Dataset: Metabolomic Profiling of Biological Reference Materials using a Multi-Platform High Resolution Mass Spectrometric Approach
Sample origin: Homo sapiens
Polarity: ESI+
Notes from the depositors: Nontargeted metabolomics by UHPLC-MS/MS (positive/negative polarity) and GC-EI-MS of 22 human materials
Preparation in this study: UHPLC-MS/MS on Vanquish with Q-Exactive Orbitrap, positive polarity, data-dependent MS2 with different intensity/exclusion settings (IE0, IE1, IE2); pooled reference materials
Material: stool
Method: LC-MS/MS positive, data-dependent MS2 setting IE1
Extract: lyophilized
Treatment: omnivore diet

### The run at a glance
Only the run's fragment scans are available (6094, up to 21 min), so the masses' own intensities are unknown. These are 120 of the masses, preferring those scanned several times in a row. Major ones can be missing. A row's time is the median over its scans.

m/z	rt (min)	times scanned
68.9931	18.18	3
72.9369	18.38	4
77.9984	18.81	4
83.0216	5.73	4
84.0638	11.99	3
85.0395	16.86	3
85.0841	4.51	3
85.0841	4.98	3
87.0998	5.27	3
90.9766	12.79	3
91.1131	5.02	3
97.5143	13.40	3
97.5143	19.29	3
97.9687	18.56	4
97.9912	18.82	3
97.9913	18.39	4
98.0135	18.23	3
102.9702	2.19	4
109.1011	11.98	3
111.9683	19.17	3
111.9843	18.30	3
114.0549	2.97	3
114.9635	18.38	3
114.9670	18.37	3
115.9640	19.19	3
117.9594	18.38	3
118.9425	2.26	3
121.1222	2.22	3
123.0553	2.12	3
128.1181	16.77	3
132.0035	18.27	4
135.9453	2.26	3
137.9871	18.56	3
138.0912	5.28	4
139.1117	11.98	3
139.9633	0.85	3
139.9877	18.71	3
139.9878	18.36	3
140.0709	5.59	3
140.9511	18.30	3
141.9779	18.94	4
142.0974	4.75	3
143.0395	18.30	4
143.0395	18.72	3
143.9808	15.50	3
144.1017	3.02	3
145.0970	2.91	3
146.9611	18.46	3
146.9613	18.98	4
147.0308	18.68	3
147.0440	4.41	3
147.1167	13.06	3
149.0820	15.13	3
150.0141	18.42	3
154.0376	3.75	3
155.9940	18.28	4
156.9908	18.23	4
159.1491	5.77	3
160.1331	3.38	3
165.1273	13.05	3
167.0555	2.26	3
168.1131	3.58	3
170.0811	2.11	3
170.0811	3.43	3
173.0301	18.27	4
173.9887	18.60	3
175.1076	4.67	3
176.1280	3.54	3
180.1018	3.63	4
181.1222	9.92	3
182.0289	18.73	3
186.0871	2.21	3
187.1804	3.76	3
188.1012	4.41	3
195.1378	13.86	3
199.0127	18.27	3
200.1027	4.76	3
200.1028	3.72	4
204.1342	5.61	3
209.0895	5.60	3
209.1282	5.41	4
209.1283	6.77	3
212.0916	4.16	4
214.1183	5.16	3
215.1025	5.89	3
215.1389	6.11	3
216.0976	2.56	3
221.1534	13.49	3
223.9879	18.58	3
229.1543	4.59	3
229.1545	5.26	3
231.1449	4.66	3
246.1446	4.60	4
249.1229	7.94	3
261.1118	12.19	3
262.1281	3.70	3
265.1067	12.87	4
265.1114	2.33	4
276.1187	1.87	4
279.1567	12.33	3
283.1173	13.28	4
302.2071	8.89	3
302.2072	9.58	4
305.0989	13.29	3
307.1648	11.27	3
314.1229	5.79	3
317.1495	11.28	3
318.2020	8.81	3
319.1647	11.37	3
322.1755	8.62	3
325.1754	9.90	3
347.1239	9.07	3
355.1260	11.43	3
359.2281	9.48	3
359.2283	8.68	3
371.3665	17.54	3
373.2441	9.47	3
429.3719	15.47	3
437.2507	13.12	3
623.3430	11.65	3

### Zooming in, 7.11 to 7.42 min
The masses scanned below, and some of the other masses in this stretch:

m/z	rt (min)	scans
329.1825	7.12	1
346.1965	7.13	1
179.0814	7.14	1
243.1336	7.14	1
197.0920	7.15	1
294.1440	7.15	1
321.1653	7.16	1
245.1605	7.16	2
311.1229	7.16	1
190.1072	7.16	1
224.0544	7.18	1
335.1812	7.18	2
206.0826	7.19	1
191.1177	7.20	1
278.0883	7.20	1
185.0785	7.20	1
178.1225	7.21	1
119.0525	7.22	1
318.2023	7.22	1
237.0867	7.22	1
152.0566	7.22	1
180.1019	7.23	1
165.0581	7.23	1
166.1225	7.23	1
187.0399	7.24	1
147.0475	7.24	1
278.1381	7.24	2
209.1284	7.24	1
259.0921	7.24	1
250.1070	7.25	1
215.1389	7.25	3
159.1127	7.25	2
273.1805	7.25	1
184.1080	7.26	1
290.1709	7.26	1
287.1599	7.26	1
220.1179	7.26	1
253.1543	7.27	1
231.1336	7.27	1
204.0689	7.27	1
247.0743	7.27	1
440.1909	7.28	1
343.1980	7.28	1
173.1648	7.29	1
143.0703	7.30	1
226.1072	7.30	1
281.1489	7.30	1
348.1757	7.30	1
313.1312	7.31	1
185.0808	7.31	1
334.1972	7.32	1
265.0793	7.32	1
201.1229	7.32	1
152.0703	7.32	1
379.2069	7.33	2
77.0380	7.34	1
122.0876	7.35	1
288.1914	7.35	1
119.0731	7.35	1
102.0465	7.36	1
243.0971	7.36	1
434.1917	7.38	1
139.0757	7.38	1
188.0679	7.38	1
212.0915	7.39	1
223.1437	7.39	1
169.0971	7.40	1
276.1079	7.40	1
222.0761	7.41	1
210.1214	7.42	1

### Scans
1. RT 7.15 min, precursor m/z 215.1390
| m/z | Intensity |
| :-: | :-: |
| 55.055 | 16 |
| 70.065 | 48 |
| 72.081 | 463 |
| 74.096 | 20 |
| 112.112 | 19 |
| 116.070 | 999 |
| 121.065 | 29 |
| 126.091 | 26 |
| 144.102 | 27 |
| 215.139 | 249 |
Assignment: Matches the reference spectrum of Valylproline. Formula C10H18N2O3, ion [M+H]+, structure O=C(O)C1CCCN1C(=O)C(N)C(C)C. Class: Organic acids and derivatives > Carboxylic acids and derivatives.
Annotated peaks: 55.055: C4H7+; 70.065: C4H8N+ pyrrolinium (proline/pyrrolidine immonium); 72.081: C4H10N+ valine immonium; 116.070: C5H10NO2+ loss of C5H9NO; 215.139: C10H19N2O3+ (precursor)

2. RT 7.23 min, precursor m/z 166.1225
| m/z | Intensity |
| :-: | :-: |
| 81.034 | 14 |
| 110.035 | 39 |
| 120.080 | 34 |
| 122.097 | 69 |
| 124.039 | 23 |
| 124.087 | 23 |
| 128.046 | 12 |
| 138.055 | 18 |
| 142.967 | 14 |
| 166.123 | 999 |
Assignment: The ion is C10H16NO+.
Annotated peaks: 81.034: C5H5O+ loss of C5H11N; 120.080: C8H10N+ loss of C2H6O; 122.097: C8H12N+ loss of C2H4O; 166.123: C10H16NO+ (precursor)

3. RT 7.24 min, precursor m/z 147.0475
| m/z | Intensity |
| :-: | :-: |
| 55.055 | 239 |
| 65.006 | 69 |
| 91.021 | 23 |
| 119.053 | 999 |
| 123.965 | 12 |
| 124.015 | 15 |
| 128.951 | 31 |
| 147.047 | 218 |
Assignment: The ion is C6H11O2S+.
Annotated peaks: 55.055: C4H7+ loss of C2H4O2S; 65.006: CH5OS+ loss of C5H6O; 119.053: C5H11OS+ loss of CO; 147.047: C6H11O2S+ (precursor)

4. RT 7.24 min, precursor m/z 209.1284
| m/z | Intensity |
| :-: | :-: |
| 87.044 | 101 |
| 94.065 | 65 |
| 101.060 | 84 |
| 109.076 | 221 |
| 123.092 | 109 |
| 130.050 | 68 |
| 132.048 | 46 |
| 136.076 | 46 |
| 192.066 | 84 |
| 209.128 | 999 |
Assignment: The ion is C11H17N2O2+.
Annotated peaks: 87.044: C4H7O2+; 94.065: C6H8N+; 101.060: C5H9O2+; 109.076: C6H9N2+; 123.092: C7H11N2+ loss of C4H6O2; 136.076: C8H10NO+ loss of C3H7NO; 209.128: C11H17N2O2+ (precursor)

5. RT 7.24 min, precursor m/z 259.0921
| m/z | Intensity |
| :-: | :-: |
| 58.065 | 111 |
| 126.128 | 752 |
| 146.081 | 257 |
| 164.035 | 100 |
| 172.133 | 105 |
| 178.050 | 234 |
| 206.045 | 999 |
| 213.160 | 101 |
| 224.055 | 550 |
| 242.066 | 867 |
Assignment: The ion is C10H15N2O6+.
Annotated peaks: 58.065: C3H8N+; 146.081: C6H12NO3+; 164.035: C8H6NO3+; 178.050: C9H8NO3+; 206.045: C10H8NO4+ loss of 2 H2O + NH3; 224.055: C10H10NO5+ loss of H2O + NH3; 242.066: C10H12NO6+ loss of NH3
Candidates for C10H11NO6 [M+NH4]+, with the chance of each: O=C(O)c1cccc(O)c1NC(CO)C(=O)O (in silico) 16%; something else 84%

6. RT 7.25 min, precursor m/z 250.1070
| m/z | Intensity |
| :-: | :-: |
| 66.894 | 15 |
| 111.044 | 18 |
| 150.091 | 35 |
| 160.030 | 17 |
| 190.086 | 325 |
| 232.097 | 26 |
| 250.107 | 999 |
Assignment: Likely formula C13H15NO4 ([M+H]+, ion C13H16NO4+).
Annotated peaks: 111.044: C6H7O2+; 150.091: C9H12NO+; 190.086: C11H12NO2+ loss of C2H4O2; 232.097: C13H14NO3+ loss of H2O; 250.107: C13H16NO4+ (precursor)
Candidates for C13H15NO4 [M+H]+, with the chance of each: 3-hydroxy-6-methoxy-3-(2-oxopropyl)-N-methyl-2-oxindole, COc1ccc2c(c1)N(C)C(=O)C2(O)CC(C)=O 14%; something else 86%

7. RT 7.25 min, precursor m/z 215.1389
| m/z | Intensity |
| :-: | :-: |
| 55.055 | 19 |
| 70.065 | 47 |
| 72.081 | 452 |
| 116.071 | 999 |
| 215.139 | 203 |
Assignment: The ion is C10H19N2O3+. Class: Carboxylic acids and derivatives. May be an in-source fragment.
Annotated peaks: 70.065: C4H8N+; 72.081: C4H10N+; 116.071: C5H10NO2+ loss of C5H9NO; 215.139: C10H19N2O3+ (precursor)

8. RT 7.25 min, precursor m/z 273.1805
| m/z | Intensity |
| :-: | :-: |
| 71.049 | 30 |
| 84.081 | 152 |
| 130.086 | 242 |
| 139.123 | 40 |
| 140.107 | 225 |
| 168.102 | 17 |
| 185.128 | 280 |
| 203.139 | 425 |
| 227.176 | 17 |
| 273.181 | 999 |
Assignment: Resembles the [M+H]+ spectrum of Lys-C4:0 (CCCC(=O)NC(CCCCN)C(=O)O, m/z 217.1547); the precursor differs by +C3H4O. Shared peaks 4, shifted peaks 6. Likely C13H24N2O4, observed as [M+H]+. The scaffold is a hypothesis.
Annotated peaks: 71.049: C4H7O+; 84.081: C5H10N+; 130.086: C6H12NO2+; 140.107: C8H14NO+; 168.102: C9H14NO2+; 185.128: C9H17N2O2+ loss of C4H8O2; 203.139: C9H19N2O3+ loss of C4H6O; 273.181: C13H25N2O4+ (precursor)

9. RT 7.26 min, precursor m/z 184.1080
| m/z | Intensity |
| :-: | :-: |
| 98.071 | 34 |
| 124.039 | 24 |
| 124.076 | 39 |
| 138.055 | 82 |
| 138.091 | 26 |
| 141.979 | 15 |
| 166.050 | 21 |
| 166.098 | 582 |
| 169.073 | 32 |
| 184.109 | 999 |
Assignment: Likely formula C8H13N3O2 ([M+H]+, ion C8H14N3O2+).
Annotated peaks: 98.071: C4H8N3+ loss of C4H6O2; 124.039: C6H6NO2+ loss of C2H8N2; 124.076: C7H10NO+ loss of CH4N2O; 138.055: C7H8NO2+ loss of CH6N2; 166.098: C8H12N3O+ loss of H2O; 184.109: C8H14N3O2+ (precursor)

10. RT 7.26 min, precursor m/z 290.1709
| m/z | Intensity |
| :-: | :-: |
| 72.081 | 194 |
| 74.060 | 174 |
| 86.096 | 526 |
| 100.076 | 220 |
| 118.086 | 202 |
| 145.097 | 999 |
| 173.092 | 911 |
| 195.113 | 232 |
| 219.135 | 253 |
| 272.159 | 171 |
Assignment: Likely formula C12H23N3O5 ([M+H]+, ion C12H24N3O5+).
Annotated peaks: 72.081: C4H10N+; 74.060: C3H8NO+; 86.096: C5H12N+; 100.076: C5H10NO+; 118.086: C5H12NO2+; 145.097: C6H13N2O2+; 173.092: C7H13N2O3+; 195.113: C10H15N2O2+; 219.135: C9H19N2O4+ loss of C3H5NO

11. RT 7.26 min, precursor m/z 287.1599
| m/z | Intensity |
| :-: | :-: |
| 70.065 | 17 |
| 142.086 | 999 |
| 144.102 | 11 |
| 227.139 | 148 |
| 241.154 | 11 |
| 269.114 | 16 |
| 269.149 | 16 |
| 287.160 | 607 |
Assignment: Likely formula C13H22N2O5 ([M+H]+, ion C13H23N2O5+). Class: Carboxylic acids and derivatives.
Annotated peaks: 142.086: C7H12NO2+; 227.139: C11H19N2O3+ loss of C2H4O2; 287.160: C13H23N2O5+ (precursor)

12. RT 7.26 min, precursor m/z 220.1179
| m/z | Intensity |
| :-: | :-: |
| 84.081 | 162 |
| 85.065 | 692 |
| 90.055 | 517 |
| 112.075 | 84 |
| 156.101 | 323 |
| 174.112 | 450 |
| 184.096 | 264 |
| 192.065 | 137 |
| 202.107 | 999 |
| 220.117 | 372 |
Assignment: Likely formula C9H17NO5 ([M+H]+, ion C9H18NO5+). Class: Carboxylic acids and derivatives.
Annotated peaks: 84.081: C5H10N+; 85.065: C5H9O+; 90.055: C3H8NO2+; 112.075: C6H10NO+; 156.101: C8H14NO2+ loss of CH2O2 + H2O; 174.112: C8H16NO3+ loss of CH2O2; 184.096: C9H14NO3+ loss of 2 H2O; 202.107: C9H16NO4+ loss of H2O; 220.117: C9H18NO5+ (precursor)
Candidates for C9H17NO5 [M+H]+, with the chance of each: pantothenic acid, CC(C)(CO)C(O)C(=O)NCCC(=O)O 48%; 2-[(2,4-dihydroxy-3,3-dimethylbutanoyl)amino]propanoic acid, CC(NC(=O)C(O)C(C)(C)CO)C(=O)O 12%; something else 40%

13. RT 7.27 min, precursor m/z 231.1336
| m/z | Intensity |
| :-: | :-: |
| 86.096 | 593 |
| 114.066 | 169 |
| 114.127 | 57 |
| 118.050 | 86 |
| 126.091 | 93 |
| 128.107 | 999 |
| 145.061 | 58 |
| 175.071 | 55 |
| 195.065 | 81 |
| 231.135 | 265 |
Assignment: The ion is C10H19N2O4+. Class: Carboxylic acids and derivatives.
Annotated peaks: 86.096: C5H12N+; 114.127: C7H16N+; 118.050: C4H8NO3+; 126.091: C7H12NO+; 128.107: C7H14NO+; 145.061: C5H9N2O3+ loss of C5H10O; 175.071: C6H11N2O4+ loss of C4H8; 231.135: C10H19N2O4+ (precursor)
Candidates for C10H18N2O4 [M+H]+, with the chance of each: 2-[[(2S)-2-acetamido-4-methylpentanoyl]amino]acetic acid, CC(=O)NC(CC(C)C)C(=O)NCC(=O)O 13%; something else 87%

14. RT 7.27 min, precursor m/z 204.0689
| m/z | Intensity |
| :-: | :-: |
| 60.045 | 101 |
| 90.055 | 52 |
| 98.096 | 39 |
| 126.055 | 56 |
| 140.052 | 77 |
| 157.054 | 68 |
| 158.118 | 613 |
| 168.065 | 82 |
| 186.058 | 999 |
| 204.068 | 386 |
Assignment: Tentatively N-Acetyl-S- (3-hydroxypropyl)-cysteine, CC(=O)NC(CSCCCO)C(=O)O (C8H15NO4S, [M+H-H2O]+). This scan alone may not settle the call.
Annotated peaks: 60.045: C2H6NO+; 90.055: C3H8NO2+; 126.055: C6H8NO2+ loss of C2H6OS; 140.052: C7H10NS+ loss of CH2O2 + H2O; 168.065: C8H10NO3+; 186.058: C8H12NO2S+ loss of H2O; 204.068: C8H14NO3S+ (precursor)
Candidates for C8H15NO4S [M+H-H2O]+, with the chance of each: N-Acetyl-S- (3-hydroxypropyl)-cysteine, CC(=O)NC(CSCCCO)C(=O)O 53%; something else 47%

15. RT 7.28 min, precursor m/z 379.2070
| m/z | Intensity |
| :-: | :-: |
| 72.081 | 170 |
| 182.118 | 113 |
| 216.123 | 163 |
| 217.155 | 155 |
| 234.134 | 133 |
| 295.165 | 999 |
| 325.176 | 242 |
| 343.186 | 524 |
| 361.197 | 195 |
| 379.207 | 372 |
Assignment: Likely formula C16H30N2O8 ([M+H]+, ion C16H31N2O8+). Class: Carboxylic acids and derivatives.
Annotated peaks: 72.081: C4H10N+; 182.118: C10H16NO2+; 216.123: C10H18NO4+; 217.155: C10H21N2O3+; 234.134: C10H20NO5+; 295.165: C15H23N2O4+; 325.176: C16H25N2O5+ loss of 3 H2O; 343.186: C16H27N2O6+ loss of 2 H2O; 361.197: C16H29N2O7+ loss of H2O; 379.207: C16H31N2O8+ (precursor)
Candidates for C16H30N2O8 [M+H]+, with the chance of each: CC(C)C(NC(=O)C(NCC(=O)C(O)C(O)C(O)CO)C(C)C)C(=O)O (in silico) 15%; CC(C)C(NC(=O)C(NCC1(O)OCC(O)C(O)C1O)C(C)C)C(=O)O (in silico) 4%; something else 81%

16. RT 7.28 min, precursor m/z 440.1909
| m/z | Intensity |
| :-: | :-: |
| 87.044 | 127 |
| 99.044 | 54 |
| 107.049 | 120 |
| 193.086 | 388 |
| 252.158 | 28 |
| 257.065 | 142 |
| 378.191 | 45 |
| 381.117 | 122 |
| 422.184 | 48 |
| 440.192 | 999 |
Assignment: Best ion formula, uncertain: C21H30NO9+.
Annotated peaks: 87.044: C4H7O2+; 99.044: C5H7O2+; 107.049: C7H7O+; 193.086: C11H13O3+; 257.065: C11H13O7+; 378.191: C20H28NO6+ loss of CH2O3; 381.117: C18H21O9+ loss of C3H9N; 440.192: C21H30NO9+ (precursor)

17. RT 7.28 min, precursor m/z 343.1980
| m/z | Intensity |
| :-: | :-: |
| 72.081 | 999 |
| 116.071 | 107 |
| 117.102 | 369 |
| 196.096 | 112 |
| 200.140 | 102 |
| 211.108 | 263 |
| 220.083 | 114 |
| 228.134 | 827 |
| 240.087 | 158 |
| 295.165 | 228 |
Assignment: [M+H]+ of C15H26N4O5; a weak lead is Val-Gln-Pro, CC(C)C(N)C(=O)NC(CCC(N)=O)C(=O)N1CCCC1C(=O)O or something close to it. Class: Carboxylic acids and derivatives.
Annotated peaks: 72.081: C4H10N+; 116.071: C5H10NO2+; 117.102: C5H13N2O+; 196.096: C10H14NO3+; 211.108: C10H15N2O3+; 228.134: C10H18N3O3+; 240.087: C11H14NO5+

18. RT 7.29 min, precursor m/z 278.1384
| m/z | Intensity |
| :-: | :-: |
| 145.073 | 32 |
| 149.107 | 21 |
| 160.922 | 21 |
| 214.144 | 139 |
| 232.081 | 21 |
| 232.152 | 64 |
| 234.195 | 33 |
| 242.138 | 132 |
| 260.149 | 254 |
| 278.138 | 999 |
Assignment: Best ion formula, uncertain: C15H20NO4+. This ion alone may not settle the call.

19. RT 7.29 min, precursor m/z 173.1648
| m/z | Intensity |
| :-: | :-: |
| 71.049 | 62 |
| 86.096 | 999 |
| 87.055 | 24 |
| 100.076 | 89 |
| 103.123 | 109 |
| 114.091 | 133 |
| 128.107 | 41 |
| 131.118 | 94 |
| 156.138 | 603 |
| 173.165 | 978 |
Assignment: Likely formula C9H20N2O ([M+H]+, ion C9H21N2O+). Class: Carboximidic acids and derivatives.
Annotated peaks: 71.049: C4H7O+; 86.096: C5H12N+ loss of C4H9NO; 100.076: C5H10NO+ loss of C4H11N; 103.123: C5H15N2+ loss of C4H6O; 114.091: C6H12NO+ loss of C3H9N; 128.107: C7H14NO+ loss of C2H7N; 131.118: C6H15N2O+ loss of C3H6; 156.138: C9H18NO+ loss of NH3; 173.165: C9H21N2O+ (precursor)
Candidates for C9H20N2O [M+H]+, with the chance of each: N-(5-aminopentyl)butanamide, CCCC(=O)NCCCCCN (in silico) 11%; N-(5-aminopentyl)-2-methylpropanamide, CC(C)C(=O)NCCCCCN 5%; something else 84%

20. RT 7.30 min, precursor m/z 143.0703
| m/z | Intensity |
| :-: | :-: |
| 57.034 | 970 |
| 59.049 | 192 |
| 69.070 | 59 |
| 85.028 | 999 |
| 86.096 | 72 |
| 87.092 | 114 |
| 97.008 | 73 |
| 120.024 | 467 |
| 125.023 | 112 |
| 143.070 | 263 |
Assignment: The ion is C7H11O3+.
Annotated peaks: 57.034: C3H5O+ loss of C4H6O2; 59.049: C3H7O+ loss of C4H4O2; 69.070: C5H9+ loss of C2H2O3; 85.028: C4H5O2+ loss of C3H6O; 143.070: C7H11O3+ (precursor)

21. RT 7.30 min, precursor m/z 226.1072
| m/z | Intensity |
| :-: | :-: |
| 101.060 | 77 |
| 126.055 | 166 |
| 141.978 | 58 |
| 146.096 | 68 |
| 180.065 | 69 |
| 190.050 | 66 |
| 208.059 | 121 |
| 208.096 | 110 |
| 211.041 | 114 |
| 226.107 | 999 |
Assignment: The ion is C11H16NO4+.
Annotated peaks: 101.060: C5H9O2+; 126.055: C6H8NO2+; 146.096: C10H12N+ loss of CH4O4; 180.065: C9H10NO3+ loss of C2H6O; 208.096: C11H14NO3+ loss of H2O; 226.107: C11H16NO4+ (precursor)
Candidates for C11H15NO4 [M+H]+, with the chance of each: 5-(3-hydroxy-2-methyl-4-oxo-1-pyridinyl)pentanoic acid, Cc1c(O)c(=O)ccn1CCCCC(=O)O 8%; Cc1c(O)c(=O)ccn1C1CCC(CO)O1 3%; something else 89%

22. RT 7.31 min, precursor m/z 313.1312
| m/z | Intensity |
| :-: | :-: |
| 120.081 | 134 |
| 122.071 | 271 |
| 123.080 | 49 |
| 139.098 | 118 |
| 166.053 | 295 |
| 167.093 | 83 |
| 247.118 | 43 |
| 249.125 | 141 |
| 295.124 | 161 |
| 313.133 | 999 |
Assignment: Low-mass fragments fit 167.093 C7H11N4O+, 139.098 C6H11N4+, 122.071 C6H8N3+, 120.081 C8H10N+.

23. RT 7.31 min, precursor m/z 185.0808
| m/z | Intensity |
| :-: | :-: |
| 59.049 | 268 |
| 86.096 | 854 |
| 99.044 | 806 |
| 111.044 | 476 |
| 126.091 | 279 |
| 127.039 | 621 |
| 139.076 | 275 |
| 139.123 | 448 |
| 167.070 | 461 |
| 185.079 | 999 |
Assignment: Precursor loses H2O to 167.070, CH2O2 to 139.076. Low-mass fragments fit 139.076 C8H11O2+, 127.039 C6H7O3+, 111.044 C6H7O2+, 99.044 C5H7O2+, 59.049 C3H7O+.

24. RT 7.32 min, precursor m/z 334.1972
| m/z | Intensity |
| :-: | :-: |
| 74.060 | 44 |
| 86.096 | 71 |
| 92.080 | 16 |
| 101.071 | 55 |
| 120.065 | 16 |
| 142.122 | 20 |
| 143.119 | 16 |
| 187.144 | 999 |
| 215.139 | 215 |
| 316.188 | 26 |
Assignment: Likely formula C14H27N3O6 ([M+H]+, ion C14H28N3O6+). Class: Polypeptides.
Annotated peaks: 74.060: C3H8NO+; 86.096: C5H12N+; 101.071: C4H9N2O+; 187.144: C9H19N2O2+; 215.139: C10H19N2O3+
Candidates for C14H27N3O6 [M+H]+, with the chance of each: Thr-Leu-Thr, CC(C)CC(NC(=O)C(N)C(C)O)C(=O)NC(C(=O)O)C(C)O 19%; Thr-Ile-Thr, CCC(C)C(NC(=O)C(N)C(C)O)C(=O)NC(C(=O)O)C(C)O 11%; something else 70%

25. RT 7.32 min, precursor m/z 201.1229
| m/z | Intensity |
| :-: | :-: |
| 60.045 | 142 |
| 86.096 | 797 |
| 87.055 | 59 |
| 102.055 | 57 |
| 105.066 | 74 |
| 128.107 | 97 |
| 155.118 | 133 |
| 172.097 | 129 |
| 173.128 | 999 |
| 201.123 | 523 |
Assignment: The ion is C9H17N2O3+. Class: Carboxylic acids and derivatives.
Annotated peaks: 60.045: C2H6NO+; 86.096: C5H12N+; 87.055: C3H7N2O+; 102.055: C4H8NO2+ loss of C5H9NO; 105.066: C3H9N2O2+ loss of C6H8O; 128.107: C7H14NO+ loss of C2H3NO2; 155.118: C8H15N2O+ loss of CH2O2; 172.097: C8H14NO3+ loss of CH3N; 173.128: C8H17N2O2+ loss of CO; 201.123: C9H17N2O3+ (precursor)
Candidates, with the chance of each: Cyclo-(Ile-Ser), CCC(C)C1NC(=O)C(CO)NC1=O as [M+H]+ 29%; Ser-Ile, CCC(C)C(NC(=O)C(N)CO)C(=O)O as [M+H-H2O]+ 23%; CC(C)CC1N=C(O)C(CO)N=C1O as [M+H]+ 11%; something else 37%

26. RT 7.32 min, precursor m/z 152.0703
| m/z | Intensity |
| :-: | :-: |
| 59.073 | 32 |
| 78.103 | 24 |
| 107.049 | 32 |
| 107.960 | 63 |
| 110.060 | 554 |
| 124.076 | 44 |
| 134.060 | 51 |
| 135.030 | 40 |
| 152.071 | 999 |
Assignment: The ion is C8H10NO2+.
Annotated peaks: 107.049: C7H7O+ loss of CH3NO; 110.060: C6H8NO+ loss of C2H2O; 124.076: C7H10NO+ loss of CO; 134.060: C8H8NO+ loss of H2O; 152.071: C8H10NO2+ (precursor)

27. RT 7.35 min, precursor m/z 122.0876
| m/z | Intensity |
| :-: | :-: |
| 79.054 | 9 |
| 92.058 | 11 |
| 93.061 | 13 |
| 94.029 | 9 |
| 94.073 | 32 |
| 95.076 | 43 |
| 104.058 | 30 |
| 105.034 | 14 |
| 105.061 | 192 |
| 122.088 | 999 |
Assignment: Precursor loses NH3 to 105.061, HCN to 95.076.

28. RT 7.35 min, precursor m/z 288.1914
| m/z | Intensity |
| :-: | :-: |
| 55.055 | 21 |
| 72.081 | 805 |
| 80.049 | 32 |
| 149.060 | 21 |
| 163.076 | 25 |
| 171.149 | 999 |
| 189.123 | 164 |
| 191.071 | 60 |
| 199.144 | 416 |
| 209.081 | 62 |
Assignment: Likely formula C13H25N3O4 ([M+H]+, ion C13H26N3O4+).
Annotated peaks: 72.081: C4H10N+; 171.149: C9H19N2O+; 189.123: C8H17N2O3+ loss of C5H9NO; 199.144: C10H19N2O2+ loss of C3H7NO2
Candidates for C13H25N3O4 [M+H]+, with the chance of each: Val-Val-Ala, CC(NC(=O)C(NC(=O)C(N)C(C)C)C(C)C)C(=O)O 27%; Val-Ala-Val, CC(NC(=O)C(N)C(C)C)C(=O)NC(C(=O)O)C(C)C 7%; something else 66%

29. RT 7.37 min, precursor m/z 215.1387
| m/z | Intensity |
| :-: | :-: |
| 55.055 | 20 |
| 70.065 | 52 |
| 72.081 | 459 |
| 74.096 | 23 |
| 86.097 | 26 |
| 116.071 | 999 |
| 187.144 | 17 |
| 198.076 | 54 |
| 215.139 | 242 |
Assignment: Valylproline, C10H18N2O3, [M+H]+, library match (level 2). SMILES CC(C)C(N)C(=O)N1CCCC1C(=O)O. Class: Organic acids and derivatives > Carboxylic acids and derivatives.
Annotated peaks: 55.055: C4H7+; 70.065: C4H8N+ pyrrolinium (proline/pyrrolidine immonium); 72.081: C4H10N+ valine immonium; 86.097: C5H12N+; 116.071: C5H10NO2+ loss of C5H9NO; 215.139: C10H19N2O3+ (precursor)

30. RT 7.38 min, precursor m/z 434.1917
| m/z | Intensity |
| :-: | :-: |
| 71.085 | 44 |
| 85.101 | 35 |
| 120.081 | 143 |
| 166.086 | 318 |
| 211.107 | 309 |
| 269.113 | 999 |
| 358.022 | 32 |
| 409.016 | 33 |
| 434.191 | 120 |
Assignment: Best ion formula, uncertain: C21H28N3O7+.
Annotated peaks: 71.085: C5H11+; 120.081: C8H10N+; 166.086: C9H12NO2+; 211.107: C10H15N2O3+; 269.113: C12H17N2O5+; 434.191: C21H28N3O7+ (precursor)

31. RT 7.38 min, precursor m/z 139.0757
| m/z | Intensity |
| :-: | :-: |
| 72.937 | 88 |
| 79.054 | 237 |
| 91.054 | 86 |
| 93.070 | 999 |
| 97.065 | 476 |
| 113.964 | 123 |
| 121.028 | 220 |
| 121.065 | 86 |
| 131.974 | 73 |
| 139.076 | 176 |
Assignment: The ion is C8H11O2+.
Annotated peaks: 79.054: C6H7+ loss of C2H4O2; 91.054: C7H7+ loss of CH4O2; 93.070: C7H9+ loss of CH2O2; 97.065: C6H9O+ loss of C2H2O; 121.065: C8H9O+ loss of H2O; 139.076: C8H11O2+ (precursor)

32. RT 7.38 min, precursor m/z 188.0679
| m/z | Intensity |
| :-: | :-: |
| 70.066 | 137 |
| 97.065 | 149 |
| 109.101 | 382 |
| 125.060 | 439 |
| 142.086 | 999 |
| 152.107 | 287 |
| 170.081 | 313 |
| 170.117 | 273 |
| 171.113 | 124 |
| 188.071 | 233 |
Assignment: The ion is C9H11NNaO2+. This ion alone may not settle the call.

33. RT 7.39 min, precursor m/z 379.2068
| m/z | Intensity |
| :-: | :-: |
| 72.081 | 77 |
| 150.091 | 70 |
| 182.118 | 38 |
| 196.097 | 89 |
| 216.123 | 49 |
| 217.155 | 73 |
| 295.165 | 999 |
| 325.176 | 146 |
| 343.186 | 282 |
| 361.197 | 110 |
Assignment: Likely formula C16H30N2O8 ([M+H]+, ion C16H31N2O8+). Class: Carboxylic acids and derivatives.
Annotated peaks: 72.081: C4H10N+; 150.091: C9H12NO+; 196.097: C10H14NO3+; 216.123: C10H18NO4+; 217.155: C10H21N2O3+; 295.165: C15H23N2O4+; 325.176: C16H25N2O5+ loss of 3 H2O; 343.186: C16H27N2O6+ loss of 2 H2O; 361.197: C16H29N2O7+ loss of H2O
Candidates for C16H30N2O8 [M+H]+, with the chance of each: CC(C)C(NC(=O)C(NCC(=O)C(O)C(O)C(O)CO)C(C)C)C(=O)O (in silico) 15%; CC(C)C(NC(=O)C(NCC1(O)OCC(O)C(O)C1O)C(C)C)C(=O)O (in silico) 4%; something else 81%

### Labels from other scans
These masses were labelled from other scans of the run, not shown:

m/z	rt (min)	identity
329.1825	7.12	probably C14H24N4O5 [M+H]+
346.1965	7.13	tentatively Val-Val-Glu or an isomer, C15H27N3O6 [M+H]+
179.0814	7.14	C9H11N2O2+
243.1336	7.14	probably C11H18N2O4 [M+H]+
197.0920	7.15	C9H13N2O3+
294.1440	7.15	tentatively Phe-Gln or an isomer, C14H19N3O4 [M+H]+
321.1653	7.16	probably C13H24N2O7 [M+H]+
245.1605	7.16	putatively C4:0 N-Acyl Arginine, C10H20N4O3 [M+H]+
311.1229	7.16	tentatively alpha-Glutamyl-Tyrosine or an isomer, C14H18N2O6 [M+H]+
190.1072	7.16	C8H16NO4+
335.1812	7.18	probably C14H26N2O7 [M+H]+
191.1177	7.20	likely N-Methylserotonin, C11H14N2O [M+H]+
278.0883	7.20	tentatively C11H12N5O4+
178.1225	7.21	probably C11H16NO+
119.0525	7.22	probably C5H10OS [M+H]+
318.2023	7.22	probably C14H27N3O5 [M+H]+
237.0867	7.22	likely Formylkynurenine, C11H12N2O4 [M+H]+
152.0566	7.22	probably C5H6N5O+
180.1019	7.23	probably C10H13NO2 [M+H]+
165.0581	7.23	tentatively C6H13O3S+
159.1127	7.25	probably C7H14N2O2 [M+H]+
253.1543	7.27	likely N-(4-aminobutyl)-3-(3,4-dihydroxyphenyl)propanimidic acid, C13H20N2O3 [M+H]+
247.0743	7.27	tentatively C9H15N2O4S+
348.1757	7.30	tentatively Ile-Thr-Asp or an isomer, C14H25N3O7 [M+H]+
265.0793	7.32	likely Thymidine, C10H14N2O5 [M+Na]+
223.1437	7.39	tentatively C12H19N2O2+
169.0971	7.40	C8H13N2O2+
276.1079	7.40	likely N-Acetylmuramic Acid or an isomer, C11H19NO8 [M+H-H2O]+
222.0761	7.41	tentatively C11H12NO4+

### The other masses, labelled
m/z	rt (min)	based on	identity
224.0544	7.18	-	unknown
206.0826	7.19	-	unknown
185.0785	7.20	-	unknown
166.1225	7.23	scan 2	C10H16NO+
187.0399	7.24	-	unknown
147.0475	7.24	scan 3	C6H11O2S+
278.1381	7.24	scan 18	tentatively C15H20NO4+
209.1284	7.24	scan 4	C11H17N2O2+
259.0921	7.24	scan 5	C10H15N2O6+
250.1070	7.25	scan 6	probably C13H15NO4 [M+H]+
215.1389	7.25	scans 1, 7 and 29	putatively Valylproline, C10H18N2O3 [M+H]+
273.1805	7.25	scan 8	probably C13H24N2O4 [M+H]+
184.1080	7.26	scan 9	probably C8H13N3O2 [M+H]+
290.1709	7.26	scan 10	probably C12H23N3O5 [M+H]+
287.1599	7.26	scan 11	probably C13H22N2O5 [M+H]+
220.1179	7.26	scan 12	probably C9H17NO5 [M+H]+
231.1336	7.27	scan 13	C10H19N2O4+
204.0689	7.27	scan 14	tentatively N-Acetyl-S- (3-hydroxypropyl)-cysteine, C8H15NO4S [M+H-H2O]+
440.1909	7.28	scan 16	tentatively C21H30NO9+
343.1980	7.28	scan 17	tentatively Val-Gln-Pro or an isomer, C15H26N4O5 [M+H]+
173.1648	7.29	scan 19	probably C9H20N2O [M+H]+
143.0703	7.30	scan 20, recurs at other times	C7H11O3+ (perhaps background, or a peak's tail)
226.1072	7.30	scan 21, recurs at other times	C11H16NO4+ (perhaps background, or a peak's tail)
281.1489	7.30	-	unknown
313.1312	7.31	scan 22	unknown
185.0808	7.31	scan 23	unknown
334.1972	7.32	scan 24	probably C14H27N3O6 [M+H]+
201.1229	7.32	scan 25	C9H17N2O3+
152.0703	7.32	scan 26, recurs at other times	C8H10NO2+ (perhaps background, or a peak's tail)
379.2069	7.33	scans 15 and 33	probably C16H30N2O8 [M+H]+
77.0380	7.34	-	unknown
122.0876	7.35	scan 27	unknown
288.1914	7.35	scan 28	probably C13H25N3O4 [M+H]+
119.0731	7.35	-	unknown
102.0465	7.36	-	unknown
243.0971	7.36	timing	probably [M+H]+ of the molecule that gives 265.0793 (likely Thymidine)
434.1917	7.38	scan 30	tentatively C21H28N3O7+
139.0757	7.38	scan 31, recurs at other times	C8H11O2+ (perhaps background, or a peak's tail)
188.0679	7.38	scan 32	probably C9H11NNaO2+
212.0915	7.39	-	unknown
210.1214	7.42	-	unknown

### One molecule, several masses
- At 7.32 min, 2 masses probably come from one molecule, likely Thymidine (C10H14N2O5): 265.0793 [M+Na]+ and 243.0971 [M+H]+.